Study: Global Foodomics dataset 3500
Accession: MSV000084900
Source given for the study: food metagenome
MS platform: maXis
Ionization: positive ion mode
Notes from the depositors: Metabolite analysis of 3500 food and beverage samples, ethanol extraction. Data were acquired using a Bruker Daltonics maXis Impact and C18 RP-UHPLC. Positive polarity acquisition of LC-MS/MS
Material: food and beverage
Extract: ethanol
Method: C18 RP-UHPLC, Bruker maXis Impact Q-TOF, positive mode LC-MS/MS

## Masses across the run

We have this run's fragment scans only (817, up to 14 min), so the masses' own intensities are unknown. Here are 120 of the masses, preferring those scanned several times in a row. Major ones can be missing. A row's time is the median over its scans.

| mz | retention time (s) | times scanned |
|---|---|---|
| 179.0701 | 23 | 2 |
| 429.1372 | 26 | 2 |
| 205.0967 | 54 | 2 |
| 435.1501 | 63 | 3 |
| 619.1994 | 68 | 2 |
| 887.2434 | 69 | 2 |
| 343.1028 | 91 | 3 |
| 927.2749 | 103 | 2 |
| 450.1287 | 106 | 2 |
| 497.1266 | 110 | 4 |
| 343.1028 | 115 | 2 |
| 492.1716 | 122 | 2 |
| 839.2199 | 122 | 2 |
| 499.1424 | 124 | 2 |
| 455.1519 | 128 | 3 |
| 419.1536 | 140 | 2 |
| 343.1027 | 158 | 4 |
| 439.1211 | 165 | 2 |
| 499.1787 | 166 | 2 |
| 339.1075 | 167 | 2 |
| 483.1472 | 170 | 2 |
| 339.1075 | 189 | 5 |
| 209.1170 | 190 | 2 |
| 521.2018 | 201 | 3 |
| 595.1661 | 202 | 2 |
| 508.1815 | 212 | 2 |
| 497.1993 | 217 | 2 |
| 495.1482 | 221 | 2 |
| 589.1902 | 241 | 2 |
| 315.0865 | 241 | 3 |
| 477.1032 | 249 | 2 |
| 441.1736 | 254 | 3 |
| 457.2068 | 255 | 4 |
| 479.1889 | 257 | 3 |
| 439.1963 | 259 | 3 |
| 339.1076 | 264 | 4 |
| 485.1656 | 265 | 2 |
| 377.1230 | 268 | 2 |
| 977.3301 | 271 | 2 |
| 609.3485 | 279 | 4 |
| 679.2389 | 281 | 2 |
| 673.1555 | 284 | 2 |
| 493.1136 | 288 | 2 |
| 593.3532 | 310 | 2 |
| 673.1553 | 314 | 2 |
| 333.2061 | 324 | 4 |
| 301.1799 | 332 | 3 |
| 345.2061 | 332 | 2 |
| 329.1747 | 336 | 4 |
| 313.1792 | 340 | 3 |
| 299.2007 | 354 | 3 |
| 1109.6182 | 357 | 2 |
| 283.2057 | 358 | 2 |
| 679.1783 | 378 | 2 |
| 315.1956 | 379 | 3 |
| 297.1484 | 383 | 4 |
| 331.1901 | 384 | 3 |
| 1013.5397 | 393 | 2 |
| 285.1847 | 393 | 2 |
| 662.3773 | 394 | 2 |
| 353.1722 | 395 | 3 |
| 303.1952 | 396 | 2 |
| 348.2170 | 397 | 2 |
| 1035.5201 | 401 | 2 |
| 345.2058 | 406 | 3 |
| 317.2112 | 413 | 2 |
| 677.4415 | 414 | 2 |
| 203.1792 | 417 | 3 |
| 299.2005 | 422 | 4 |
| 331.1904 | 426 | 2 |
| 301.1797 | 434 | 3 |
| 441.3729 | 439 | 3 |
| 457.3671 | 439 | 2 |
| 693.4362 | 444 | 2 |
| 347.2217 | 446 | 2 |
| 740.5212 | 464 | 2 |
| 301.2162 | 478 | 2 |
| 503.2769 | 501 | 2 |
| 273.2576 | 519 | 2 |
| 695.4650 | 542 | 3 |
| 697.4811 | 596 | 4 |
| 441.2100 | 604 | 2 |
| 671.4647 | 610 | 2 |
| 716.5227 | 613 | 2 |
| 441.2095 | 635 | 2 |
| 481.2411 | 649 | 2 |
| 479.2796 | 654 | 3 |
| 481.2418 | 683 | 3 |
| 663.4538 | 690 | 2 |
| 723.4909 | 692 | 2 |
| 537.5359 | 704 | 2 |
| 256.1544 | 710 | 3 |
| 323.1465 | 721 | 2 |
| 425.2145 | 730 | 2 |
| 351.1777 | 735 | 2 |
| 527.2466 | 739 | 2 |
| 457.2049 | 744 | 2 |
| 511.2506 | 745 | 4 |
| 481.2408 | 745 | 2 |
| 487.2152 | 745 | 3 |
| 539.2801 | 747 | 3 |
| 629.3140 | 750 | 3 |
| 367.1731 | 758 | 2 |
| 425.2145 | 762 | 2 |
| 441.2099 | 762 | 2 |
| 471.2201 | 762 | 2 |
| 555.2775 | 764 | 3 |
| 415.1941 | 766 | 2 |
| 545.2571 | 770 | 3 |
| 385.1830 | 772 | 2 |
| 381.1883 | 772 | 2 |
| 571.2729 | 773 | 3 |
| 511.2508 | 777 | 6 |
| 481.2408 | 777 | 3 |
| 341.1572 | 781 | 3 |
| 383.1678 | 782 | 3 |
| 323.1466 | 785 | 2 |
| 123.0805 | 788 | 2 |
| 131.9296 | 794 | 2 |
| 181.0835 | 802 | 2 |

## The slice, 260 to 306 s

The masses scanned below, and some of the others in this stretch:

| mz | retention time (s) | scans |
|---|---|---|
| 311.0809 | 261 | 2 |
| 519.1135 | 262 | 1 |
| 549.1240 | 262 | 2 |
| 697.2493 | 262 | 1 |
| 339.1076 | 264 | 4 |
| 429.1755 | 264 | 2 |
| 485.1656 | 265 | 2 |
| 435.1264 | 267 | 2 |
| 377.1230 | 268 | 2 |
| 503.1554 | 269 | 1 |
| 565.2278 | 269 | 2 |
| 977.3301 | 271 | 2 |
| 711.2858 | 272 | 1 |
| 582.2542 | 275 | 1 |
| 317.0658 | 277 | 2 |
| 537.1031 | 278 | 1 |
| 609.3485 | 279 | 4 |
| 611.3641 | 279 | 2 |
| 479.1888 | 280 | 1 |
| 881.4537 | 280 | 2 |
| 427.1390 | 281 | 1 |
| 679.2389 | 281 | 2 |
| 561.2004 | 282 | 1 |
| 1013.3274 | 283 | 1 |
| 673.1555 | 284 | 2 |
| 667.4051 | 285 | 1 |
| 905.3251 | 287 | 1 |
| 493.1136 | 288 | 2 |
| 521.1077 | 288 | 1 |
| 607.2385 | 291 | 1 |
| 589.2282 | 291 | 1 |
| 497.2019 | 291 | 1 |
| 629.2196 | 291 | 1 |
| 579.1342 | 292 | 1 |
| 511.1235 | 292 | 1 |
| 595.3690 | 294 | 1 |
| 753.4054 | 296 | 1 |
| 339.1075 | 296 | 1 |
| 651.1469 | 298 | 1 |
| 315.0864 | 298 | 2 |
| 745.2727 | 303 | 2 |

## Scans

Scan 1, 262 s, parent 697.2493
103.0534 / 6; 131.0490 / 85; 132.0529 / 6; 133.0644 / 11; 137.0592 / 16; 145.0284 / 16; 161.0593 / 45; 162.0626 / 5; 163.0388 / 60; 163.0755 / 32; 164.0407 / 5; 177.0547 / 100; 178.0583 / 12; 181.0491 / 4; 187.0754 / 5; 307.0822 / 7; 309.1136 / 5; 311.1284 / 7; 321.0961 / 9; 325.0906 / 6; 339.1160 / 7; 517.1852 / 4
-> Composition C36H41O14+; not identified further. Confidence 0.99.
Annotated peaks: 517.1852: C30H29O8+; 339.1160: C27H15+; 325.0906: C15H17O8+; 321.0961: C16H17O7+; 311.1284: C19H19O4+; 307.0822: C15H15O7+; 187.0754: C12H11O2+; 181.0491: C9H9O4+; 177.0547: C10H9O3+; 163.0755: C10H11O2+; 163.0388: C9H7O3+; 161.0593: C10H9O2+; 145.0284: C9H5O2+; 137.0592: C8H9O2+; 133.0644: C9H9O+; 131.0490: C9H7O+; 103.0534: C8H7+

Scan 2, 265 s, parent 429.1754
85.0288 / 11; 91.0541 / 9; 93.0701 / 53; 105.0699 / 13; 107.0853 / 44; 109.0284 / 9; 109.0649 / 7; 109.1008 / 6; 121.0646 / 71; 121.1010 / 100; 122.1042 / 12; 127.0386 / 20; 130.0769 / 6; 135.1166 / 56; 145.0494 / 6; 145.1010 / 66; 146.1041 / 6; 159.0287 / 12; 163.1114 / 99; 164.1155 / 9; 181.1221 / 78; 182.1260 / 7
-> Likely formula C20H28O10 ([M+H]+, ion C20H29O10+). Confidence 0.87.
Annotated peaks: 181.1221: C11H17O2+; 163.1114: C11H15O+; 159.0287: C6H7O5+; 145.1010: C11H13+; 145.0494: C6H9O4+; 135.1166: C10H15+; 127.0386: C6H7O3+; 121.1010: C9H13+; 121.0646: C8H9O+; 109.1008: C8H13+; 109.0649: C7H9O+; 109.0284: C6H5O2+; 107.0853: C8H11+; 105.0699: C8H9+; 93.0701: C7H9+; 91.0541: C7H7+; 85.0288: C4H5O2+

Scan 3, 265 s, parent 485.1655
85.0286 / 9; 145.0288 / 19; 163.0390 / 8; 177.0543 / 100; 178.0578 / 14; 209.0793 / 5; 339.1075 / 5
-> Composition C22H29O12+; not identified further. Confidence 0.99.
Annotated peaks: 339.1075: C16H19O8+; 177.0543: C10H9O3+; 163.0390: C9H7O3+; 145.0288: C9H5O2+; 85.0286: C4H5O2+

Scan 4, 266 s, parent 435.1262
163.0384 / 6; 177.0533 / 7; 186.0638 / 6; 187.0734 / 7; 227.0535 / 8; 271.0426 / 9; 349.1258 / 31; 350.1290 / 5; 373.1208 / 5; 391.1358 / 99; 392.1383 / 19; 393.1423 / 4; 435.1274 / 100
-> Likely formula C19H24O10 ([M+Na]+, ion C19H24NaO10+). Confidence 0.94.
Annotated peaks: 435.1274: C19H24NaO10+ precursor; 391.1358: C18H24NaO8+ (CO2 lost); 349.1258: C16H22NaO7+ (C3H2O3 lost); 271.0426: C9H12NaO8+; 187.0734: C10H12NaO2+; 163.0384: C9H7O3+
Candidates for C19H24O10 [M+Na]+, with the chance of each: C=CCc1ccc(OC2OC(COC(=O)CC(=O)O)C(O)C(O)C2O)c(OC)c1, p=45%; other, p=55%

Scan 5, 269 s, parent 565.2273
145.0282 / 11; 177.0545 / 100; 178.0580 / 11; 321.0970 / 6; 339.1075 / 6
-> Likely formula C28H36O12 ([M+H]+, ion C28H37O12+). Confidence 0.81.
Annotated peaks: 339.1075: C16H19O8+; 321.0970: C16H17O7+; 177.0545: C10H9O3+; 145.0282: C9H5O2+
Candidates for C28H36O12 [M+H]+, with the chance of each: COc1cc(C=CC(=O)OCC2OC(OCCC=CCC3C(=O)CCC3CC(=O)O)C(O)C(O)C2O)ccc1O, p=48%; other, p=52%

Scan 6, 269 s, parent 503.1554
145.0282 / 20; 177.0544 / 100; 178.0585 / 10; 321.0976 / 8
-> Likely formula C25H26O11 ([M+H]+, ion C25H27O11+). Confidence 0.94.
Annotated peaks: 321.0976: C16H17O7+; 177.0544: C10H9O3+; 145.0282: C9H5O2+
Candidates for C25H26O11 [M+H]+, with the chance of each: COc1cc(C=CC(=O)OCC2OC(OC(=Cc3ccccc3)C(=O)O)C(O)C(O)C2O)ccc1O (in silico), p=7%; COc1cc(C=CC(=O)OCC2OC(Oc3ccccc3C=CC(=O)O)C(O)C(O)C2O)ccc1O (in silico), p=5%; COc1cc(C=CC(=O)OCC2OC(OC(=O)C=Cc3ccc(O)cc3)C(O)C(O)C2O)ccc1O (in silico), p=4%; other, p=84%

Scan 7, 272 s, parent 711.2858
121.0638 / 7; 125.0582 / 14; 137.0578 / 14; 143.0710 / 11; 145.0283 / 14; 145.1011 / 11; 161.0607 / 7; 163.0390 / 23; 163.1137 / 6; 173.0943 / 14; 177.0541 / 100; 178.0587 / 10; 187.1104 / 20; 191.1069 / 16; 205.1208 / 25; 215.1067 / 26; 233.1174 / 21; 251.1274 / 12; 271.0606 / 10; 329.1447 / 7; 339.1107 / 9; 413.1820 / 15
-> Tentative composition C34H47O16+. Confidence 0.78.
Annotated peaks: 329.1447: C12H25O10+; 271.0606: C15H11O5+; 251.1274: C14H19O4+; 233.1174: C14H17O3+; 215.1067: C14H15O2+; 191.1069: C12H15O2+; 177.0541: C10H9O3+; 163.0390: C9H7O3+; 145.1011: C11H13+; 145.0283: C9H5O2+; 143.0710: C7H11O3+; 121.0638: C8H9O+

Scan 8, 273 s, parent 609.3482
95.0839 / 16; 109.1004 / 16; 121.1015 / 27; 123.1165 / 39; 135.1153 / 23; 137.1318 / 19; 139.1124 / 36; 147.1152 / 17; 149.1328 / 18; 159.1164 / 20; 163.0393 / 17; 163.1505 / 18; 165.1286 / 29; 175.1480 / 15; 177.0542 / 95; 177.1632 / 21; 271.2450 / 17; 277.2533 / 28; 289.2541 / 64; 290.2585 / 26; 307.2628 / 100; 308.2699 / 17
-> Fragments with one fitting formula: 159.1164 C12H15+, 149.1328 C11H17+, 137.1318 C10H17+, 123.1165 C9H15+, 121.1015 C9H13+, 109.1004 C8H13+.

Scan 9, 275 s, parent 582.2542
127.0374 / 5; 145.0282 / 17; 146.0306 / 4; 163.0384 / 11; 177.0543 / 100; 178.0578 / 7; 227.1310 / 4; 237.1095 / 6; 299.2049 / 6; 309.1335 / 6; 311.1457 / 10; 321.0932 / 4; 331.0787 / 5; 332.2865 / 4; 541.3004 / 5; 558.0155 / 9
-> Likely formula C28H36O12 ([M+NH4]+, ion C28H40NO12+). Confidence 0.80.
Annotated peaks: 309.1335: C16H21O6+; 177.0543: C10H9O3+; 163.0384: C9H7O3+; 145.0282: C9H5O2+
Candidates for C28H36O12 [M+NH4]+, with the chance of each: COc1cc(C=CC(=O)OCC2OC(OCCC=CCC3C(=O)CCC3CC(=O)O)C(O)C(O)C2O)ccc1O, p=15%; other, p=85%

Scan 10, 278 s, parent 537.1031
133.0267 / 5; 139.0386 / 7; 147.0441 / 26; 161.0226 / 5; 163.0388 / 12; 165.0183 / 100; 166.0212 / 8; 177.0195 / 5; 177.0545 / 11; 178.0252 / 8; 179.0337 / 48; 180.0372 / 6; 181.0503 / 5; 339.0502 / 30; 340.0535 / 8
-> Likely formula C27H20O12 ([M+H]+, ion C27H21O12+). Confidence 0.97.
Annotated peaks: 339.0502: C18H11O7+; 179.0337: C9H7O4+; 177.0545: C10H9O3+; 165.0183: C8H5O4+; 163.0388: C9H7O3+; 161.0226: C9H5O3+; 147.0441: C9H7O2+; 139.0386: C7H7O3+
Candidates for C27H20O12 [M+H]+, with the chance of each: Sagecoumarin, O=C(C=Cc1ccc(Oc2cc3cc(O)c(O)cc3oc2=O)c(O)c1)OC(Cc1ccc(O)c(O)c1)C(=O)O, p=24%; other, p=76%

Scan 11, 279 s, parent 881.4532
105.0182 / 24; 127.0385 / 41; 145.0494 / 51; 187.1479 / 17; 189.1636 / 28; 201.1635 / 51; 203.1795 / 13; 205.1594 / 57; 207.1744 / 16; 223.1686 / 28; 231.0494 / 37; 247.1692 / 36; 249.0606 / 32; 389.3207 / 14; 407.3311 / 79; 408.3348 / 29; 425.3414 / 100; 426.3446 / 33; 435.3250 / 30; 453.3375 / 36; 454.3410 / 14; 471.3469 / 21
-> Tentative composition C45H69O17+. Confidence 0.81.
Annotated peaks: 471.3469: C30H47O4+; 453.3375: C30H45O3+; 435.3250: C30H43O2+; 425.3414: C29H45O2+; 407.3311: C29H43O+; 389.3207: C29H41+; 249.0606: C9H13O8+; 247.1692: C16H23O2+; 231.0494: C9H11O7+; 223.1686: C14H23O2+; 207.1744: C14H23O+; 205.1594: C14H21O+; 203.1795: C15H23+; 201.1635: C15H21+; 189.1636: C14H21+; 187.1479: C14H19+; 145.0494: C6H9O4+; 127.0385: C6H7O3+; 105.0182: C3H5O4+

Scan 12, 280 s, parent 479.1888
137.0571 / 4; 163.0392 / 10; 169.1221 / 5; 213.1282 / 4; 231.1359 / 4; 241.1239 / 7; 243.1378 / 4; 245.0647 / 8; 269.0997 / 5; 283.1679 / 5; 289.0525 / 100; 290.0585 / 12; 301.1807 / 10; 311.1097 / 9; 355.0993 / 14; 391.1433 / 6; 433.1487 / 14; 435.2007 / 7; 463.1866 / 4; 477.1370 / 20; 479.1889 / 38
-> Tentative composition C22H32NaO10+. Confidence 0.81.
Annotated peaks: 479.1889: C22H32NaO10+ precursor; 355.0993: C14H20NaO9+; 311.1097: C13H20NaO7+; 301.1807: C19H25O3+; 289.0525: C9H14NaO9+; 283.1679: C19H23O2+; 269.0997: C11H18NaO6+; 245.0647: C10H13O7+; 243.1378: C16H19O2+; 231.1359: C13H20NaO2+; 169.1221: C10H17O2+; 163.0392: C9H7O3+; 137.0571: C6H10NaO2+

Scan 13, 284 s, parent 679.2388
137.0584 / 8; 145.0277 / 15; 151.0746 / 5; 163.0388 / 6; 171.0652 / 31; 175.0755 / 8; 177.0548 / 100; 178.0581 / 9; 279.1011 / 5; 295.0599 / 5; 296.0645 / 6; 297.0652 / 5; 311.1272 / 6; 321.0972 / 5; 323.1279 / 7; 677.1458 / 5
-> Composition C36H39O13+; not identified further. Confidence 0.98.
Annotated peaks: 323.1279: C20H19O4+; 321.0972: C16H17O7+; 311.1272: C19H19O4+; 295.0599: C17H11O5+; 279.1011: C18H15O3+; 177.0548: C10H9O3+; 175.0755: C11H11O2+; 171.0652: C8H11O4+; 163.0388: C9H7O3+; 151.0746: C9H11O2+; 145.0277: C9H5O2+

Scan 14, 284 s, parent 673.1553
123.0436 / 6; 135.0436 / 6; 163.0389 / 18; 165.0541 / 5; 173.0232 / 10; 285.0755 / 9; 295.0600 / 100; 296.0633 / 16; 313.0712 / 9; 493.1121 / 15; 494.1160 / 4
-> Likely formula C35H28O14 ([M+H]+, ion C35H29O14+). Confidence 0.89.
Annotated peaks: 493.1121: C26H21O10+; 313.0712: C17H13O6+; 295.0600: C17H11O5+; 285.0755: C16H13O5+; 165.0541: C9H9O3+; 163.0389: C9H7O3+; 135.0436: C8H7O2+; 123.0436: C7H7O2+
Candidates for C35H28O14 [M+H]+, with the chance of each: O=C(C=Cc1ccc(O)c2c1C(C(=O)OC=Cc1ccc(O)c(O)c1)C(c1ccc(O)c(O)c1)O2)OC(Cc1ccc(O)c(O)c1)C(=O)O (in silico), p=12%; other, p=88%

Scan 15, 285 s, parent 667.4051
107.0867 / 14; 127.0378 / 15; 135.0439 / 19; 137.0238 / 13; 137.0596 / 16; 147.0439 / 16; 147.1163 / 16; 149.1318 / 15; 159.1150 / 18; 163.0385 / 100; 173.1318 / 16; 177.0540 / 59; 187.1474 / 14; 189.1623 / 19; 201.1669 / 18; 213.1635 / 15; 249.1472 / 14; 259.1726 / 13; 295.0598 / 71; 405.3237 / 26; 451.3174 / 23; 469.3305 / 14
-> Tentative composition C36H59O11+. Confidence 0.80.
Annotated peaks: 469.3305: C30H45O4+; 295.0598: C17H11O5+; 249.1472: C15H21O3+; 213.1635: C16H21+; 187.1474: C14H19+; 177.0540: C10H9O3+; 173.1318: C13H17+; 163.0385: C9H7O3+; 149.1318: C11H17+; 147.1163: C11H15+; 147.0439: C9H7O2+; 137.0596: C8H9O2+; 137.0238: C7H5O3+; 135.0439: C8H7O2+

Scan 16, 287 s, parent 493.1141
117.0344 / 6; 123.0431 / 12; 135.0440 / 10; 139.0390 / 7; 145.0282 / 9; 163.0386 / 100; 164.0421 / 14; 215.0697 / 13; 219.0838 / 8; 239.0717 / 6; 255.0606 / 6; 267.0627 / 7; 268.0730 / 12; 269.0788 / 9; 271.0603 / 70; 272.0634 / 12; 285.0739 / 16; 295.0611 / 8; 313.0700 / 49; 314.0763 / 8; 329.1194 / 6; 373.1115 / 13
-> Composition C26H21O10+; not identified further. Confidence 0.91.
Annotated peaks: 313.0700: C17H13O6+; 271.0603: C15H11O5+; 268.0730: C16H12O4+•; 215.0697: C13H11O3+; 163.0386: C9H7O3+; 145.0282: C9H5O2+; 139.0390: C7H7O3+; 135.0440: C8H7O2+; 123.0431: C7H7O2+

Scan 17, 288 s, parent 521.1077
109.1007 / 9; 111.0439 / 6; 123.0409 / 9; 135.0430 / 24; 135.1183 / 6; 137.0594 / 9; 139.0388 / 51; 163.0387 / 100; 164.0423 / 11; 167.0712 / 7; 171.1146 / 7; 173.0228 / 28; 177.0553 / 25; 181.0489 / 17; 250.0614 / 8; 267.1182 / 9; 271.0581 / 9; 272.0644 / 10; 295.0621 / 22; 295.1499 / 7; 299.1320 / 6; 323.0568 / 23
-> Tentative composition C27H21O11+. Confidence 0.58.
Annotated peaks: 181.0489: C9H9O4+; 177.0553: C10H9O3+; 163.0387: C9H7O3+; 139.0388: C7H7O3+; 137.0594: C8H9O2+; 135.0430: C8H7O2+; 111.0439: C6H7O2+

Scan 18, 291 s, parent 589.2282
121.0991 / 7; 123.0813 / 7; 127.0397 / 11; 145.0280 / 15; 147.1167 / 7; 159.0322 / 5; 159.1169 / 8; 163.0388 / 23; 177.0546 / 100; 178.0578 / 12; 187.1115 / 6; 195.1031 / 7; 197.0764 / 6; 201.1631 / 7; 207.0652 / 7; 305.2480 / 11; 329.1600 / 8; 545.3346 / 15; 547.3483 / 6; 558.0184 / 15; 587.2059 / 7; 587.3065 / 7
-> Tentative composition C30H37O12+. Confidence 0.80.
Annotated peaks: 329.1600: C16H25O7+; 207.0652: C11H11O4+; 201.1631: C15H21+; 187.1115: C13H15O+; 177.0546: C10H9O3+; 163.0388: C9H7O3+; 159.1169: C12H15+; 147.1167: C11H15+; 145.0280: C9H5O2+; 127.0397: C6H7O3+

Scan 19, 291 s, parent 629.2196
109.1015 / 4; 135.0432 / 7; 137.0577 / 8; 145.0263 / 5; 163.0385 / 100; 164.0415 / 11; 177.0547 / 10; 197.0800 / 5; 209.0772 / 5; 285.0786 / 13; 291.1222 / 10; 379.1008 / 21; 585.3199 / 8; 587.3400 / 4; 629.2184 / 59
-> Tentative composition C30H38NaO13+. Confidence 0.55.
Annotated peaks: 629.2184: C30H38NaO13+ precursor; 291.1222: C16H19O5+; 209.0772: C9H14NaO4+; 197.0800: C10H13O4+; 177.0547: C10H9O3+; 163.0385: C9H7O3+; 145.0263: C7H6NaO2+; 137.0577: C6H10NaO2+; 135.0432: C8H7O2+; 109.1015: C8H13+

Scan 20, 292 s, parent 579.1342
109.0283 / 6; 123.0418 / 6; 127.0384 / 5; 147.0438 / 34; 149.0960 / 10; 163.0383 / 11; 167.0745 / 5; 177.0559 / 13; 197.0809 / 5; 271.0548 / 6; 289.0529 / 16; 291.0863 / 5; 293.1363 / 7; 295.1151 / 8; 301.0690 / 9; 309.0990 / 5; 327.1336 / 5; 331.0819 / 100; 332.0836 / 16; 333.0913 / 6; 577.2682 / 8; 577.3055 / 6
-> Likely formula C26H26O15 ([M+H]+, ion C26H27O15+). Confidence 0.76.
Annotated peaks: 333.0913: C24H13O2+; 331.0819: C17H15O7+; 291.0863: C15H15O6+; 197.0809: C10H13O4+; 163.0383: C9H7O3+; 149.0960: C10H13O+; 147.0438: C9H7O2+; 127.0384: C6H7O3+; 109.0283: C6H5O2+

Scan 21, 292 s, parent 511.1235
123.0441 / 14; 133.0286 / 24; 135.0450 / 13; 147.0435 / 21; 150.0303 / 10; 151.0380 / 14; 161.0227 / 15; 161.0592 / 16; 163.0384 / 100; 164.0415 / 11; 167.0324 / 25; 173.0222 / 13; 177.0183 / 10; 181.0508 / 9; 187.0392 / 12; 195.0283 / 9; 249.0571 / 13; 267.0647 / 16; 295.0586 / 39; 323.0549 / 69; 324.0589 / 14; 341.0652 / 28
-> Likely formula C26H22O11 ([M+H]+, ion C26H23O11+). Confidence 0.75.
Annotated peaks: 341.0652: C18H13O7+; 323.0549: C18H11O6+; 295.0586: C17H11O5+; 267.0647: C16H11O4+; 195.0283: C9H7O5+; 187.0392: C11H7O3+; 177.0183: C9H5O4+; 163.0384: C9H7O3+; 161.0592: C10H9O2+; 161.0227: C9H5O3+; 151.0380: C8H7O3+; 147.0435: C9H7O2+; 133.0286: C8H5O2+; 123.0441: C7H7O2+

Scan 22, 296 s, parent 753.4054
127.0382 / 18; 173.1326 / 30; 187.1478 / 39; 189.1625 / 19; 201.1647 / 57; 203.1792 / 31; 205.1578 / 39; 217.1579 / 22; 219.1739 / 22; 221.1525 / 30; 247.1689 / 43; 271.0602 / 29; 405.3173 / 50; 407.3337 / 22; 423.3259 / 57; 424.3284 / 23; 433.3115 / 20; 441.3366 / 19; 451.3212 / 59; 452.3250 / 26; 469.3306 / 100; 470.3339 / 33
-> Likely formula C39H60O14 ([M+H]+, ion C39H61O14+). Confidence 0.94.
Annotated peaks: 469.3306: C30H45O4+; 451.3212: C30H43O3+; 441.3366: C29H45O3+; 423.3259: C29H43O2+; 271.0602: C15H11O5+; 247.1689: C16H23O2+; 221.1525: C14H21O2+; 219.1739: C15H23O+; 217.1579: C15H21O+; 205.1578: C14H21O+; 203.1792: C15H23+; 187.1478: C14H19+; 173.1326: C13H17+; 127.0382: C6H7O3+

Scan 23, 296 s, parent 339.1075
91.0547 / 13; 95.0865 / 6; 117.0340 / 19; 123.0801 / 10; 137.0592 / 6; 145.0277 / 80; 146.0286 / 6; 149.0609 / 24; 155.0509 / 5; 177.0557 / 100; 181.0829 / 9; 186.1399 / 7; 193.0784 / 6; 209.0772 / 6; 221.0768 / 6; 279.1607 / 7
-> Tentative composition C16H19O8+. This spectrum alone may not be enough to confirm it.

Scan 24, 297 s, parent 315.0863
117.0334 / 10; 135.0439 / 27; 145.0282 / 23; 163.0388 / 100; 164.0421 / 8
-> Likely formula C17H14O6 ([M+H]+, ion C17H15O6+). Confidence 0.82.
Annotated peaks: 163.0388: C9H7O3+; 145.0282: C9H5O2+; 135.0439: C8H7O2+; 117.0334: C8H5O+
Candidates for C17H14O6 [M+H]+, with the chance of each: 3,4-Dihydroxycinnamoyl-(Z)-2-(3,4-dihydroxyphenyl)ethenol, O=C(C=Cc1ccc(O)c(O)c1)OC=Cc1ccc(O)c(O)c1, p=27%; O=C(C=Cc1ccc(O)c(O)c1)Cc1ccc(O)cc1C(=O)O, p=6%; O=C(C=Cc1ccc(O)c(O)c1)OC=Cc1cc(O)cc(O)c1, p=4%; other, p=63%

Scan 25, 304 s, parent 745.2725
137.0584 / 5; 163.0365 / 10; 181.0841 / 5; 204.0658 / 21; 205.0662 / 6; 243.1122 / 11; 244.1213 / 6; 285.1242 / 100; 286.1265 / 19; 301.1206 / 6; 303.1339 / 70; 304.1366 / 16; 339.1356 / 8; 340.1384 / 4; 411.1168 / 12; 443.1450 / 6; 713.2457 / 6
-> Likely formula C38H40N4O12 ([M+H]+, ion C38H41N4O12+). Confidence 0.79.
Annotated peaks: 713.2457: C37H37N4O11+ (CH4O lost); 443.1450: C22H23N2O8+; 411.1168: C21H19N2O7+; 340.1384: C16H22NO7+; 303.1339: C16H19N2O4+; 285.1242: C16H17N2O3+; 243.1122: C14H15N2O2+; 204.0658: C11H10NO3+
Candidates for C38H40N4O12 [M+H]+, with the chance of each: COC(=O)C1C(=O)c2c([nH]c(Cc3[nH]c(C=O)c(C)c3CCOC(=O)CC(=O)O)c2C)C1c1[nH]c(C=C2NC(=O)C(C3CO3)=C2C)c(C)c1CCC(=O)O (in silico), p=19%; other, p=81%

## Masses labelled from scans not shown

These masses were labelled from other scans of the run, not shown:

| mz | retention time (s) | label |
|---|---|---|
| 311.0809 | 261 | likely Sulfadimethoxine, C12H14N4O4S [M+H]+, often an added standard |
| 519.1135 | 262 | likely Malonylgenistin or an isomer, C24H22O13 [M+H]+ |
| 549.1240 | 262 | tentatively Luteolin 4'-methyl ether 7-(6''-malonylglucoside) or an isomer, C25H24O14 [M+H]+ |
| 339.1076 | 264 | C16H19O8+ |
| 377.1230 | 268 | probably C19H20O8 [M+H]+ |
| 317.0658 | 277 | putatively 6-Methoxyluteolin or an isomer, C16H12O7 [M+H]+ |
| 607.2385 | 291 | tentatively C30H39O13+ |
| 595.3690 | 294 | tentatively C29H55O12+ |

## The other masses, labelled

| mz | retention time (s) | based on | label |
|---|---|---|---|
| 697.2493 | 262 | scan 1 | C36H41O14+ |
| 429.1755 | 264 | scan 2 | probably C20H28O10 [M+H]+ |
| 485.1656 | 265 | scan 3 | C22H29O12+ |
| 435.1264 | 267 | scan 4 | probably C19H24O10 [M+Na]+ |
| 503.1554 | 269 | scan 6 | probably C25H26O11 [M+H]+ |
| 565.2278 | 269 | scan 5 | probably C28H36O12 [M+H]+ |
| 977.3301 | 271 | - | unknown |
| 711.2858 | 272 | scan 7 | tentatively C34H47O16+ |
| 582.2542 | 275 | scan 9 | probably C28H36O12 [M+NH4]+ |
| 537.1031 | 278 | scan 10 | probably C27H20O12 [M+H]+ |
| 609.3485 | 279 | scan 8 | unknown |
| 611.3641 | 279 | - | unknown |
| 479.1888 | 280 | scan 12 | tentatively C22H32NaO10+ |
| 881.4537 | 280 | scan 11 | tentatively C45H69O17+ |
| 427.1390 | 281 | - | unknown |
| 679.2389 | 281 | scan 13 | C36H39O13+ |
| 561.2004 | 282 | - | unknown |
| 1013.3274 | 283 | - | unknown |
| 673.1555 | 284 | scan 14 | probably C35H28O14 [M+H]+ |
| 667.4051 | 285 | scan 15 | tentatively C36H59O11+ |
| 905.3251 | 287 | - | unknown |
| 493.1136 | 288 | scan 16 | C26H21O10+ |
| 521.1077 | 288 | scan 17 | tentatively C27H21O11+ |
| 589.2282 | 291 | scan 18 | tentatively C30H37O12+ |
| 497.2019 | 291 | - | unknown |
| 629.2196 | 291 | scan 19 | tentatively C30H38NaO13+ |
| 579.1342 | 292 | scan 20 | probably C26H26O15 [M+H]+ |
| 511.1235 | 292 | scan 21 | probably C26H22O11 [M+H]+ |
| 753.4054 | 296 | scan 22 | probably C39H60O14 [M+H]+ |
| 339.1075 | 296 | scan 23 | tentatively C16H19O8+ |
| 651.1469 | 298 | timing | probably [2M+Na]+ of the molecule that gives 315.0864 (C17H14O6) |
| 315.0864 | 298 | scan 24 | probably C17H14O6 [M+H]+ |
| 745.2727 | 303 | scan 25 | probably C38H40N4O12 [M+H]+ |

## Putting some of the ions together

- At 298 s, 2 masses probably come from one molecule, C17H14O6: 315.0864 [M+H]+ and 651.1469 [2M+Na]+.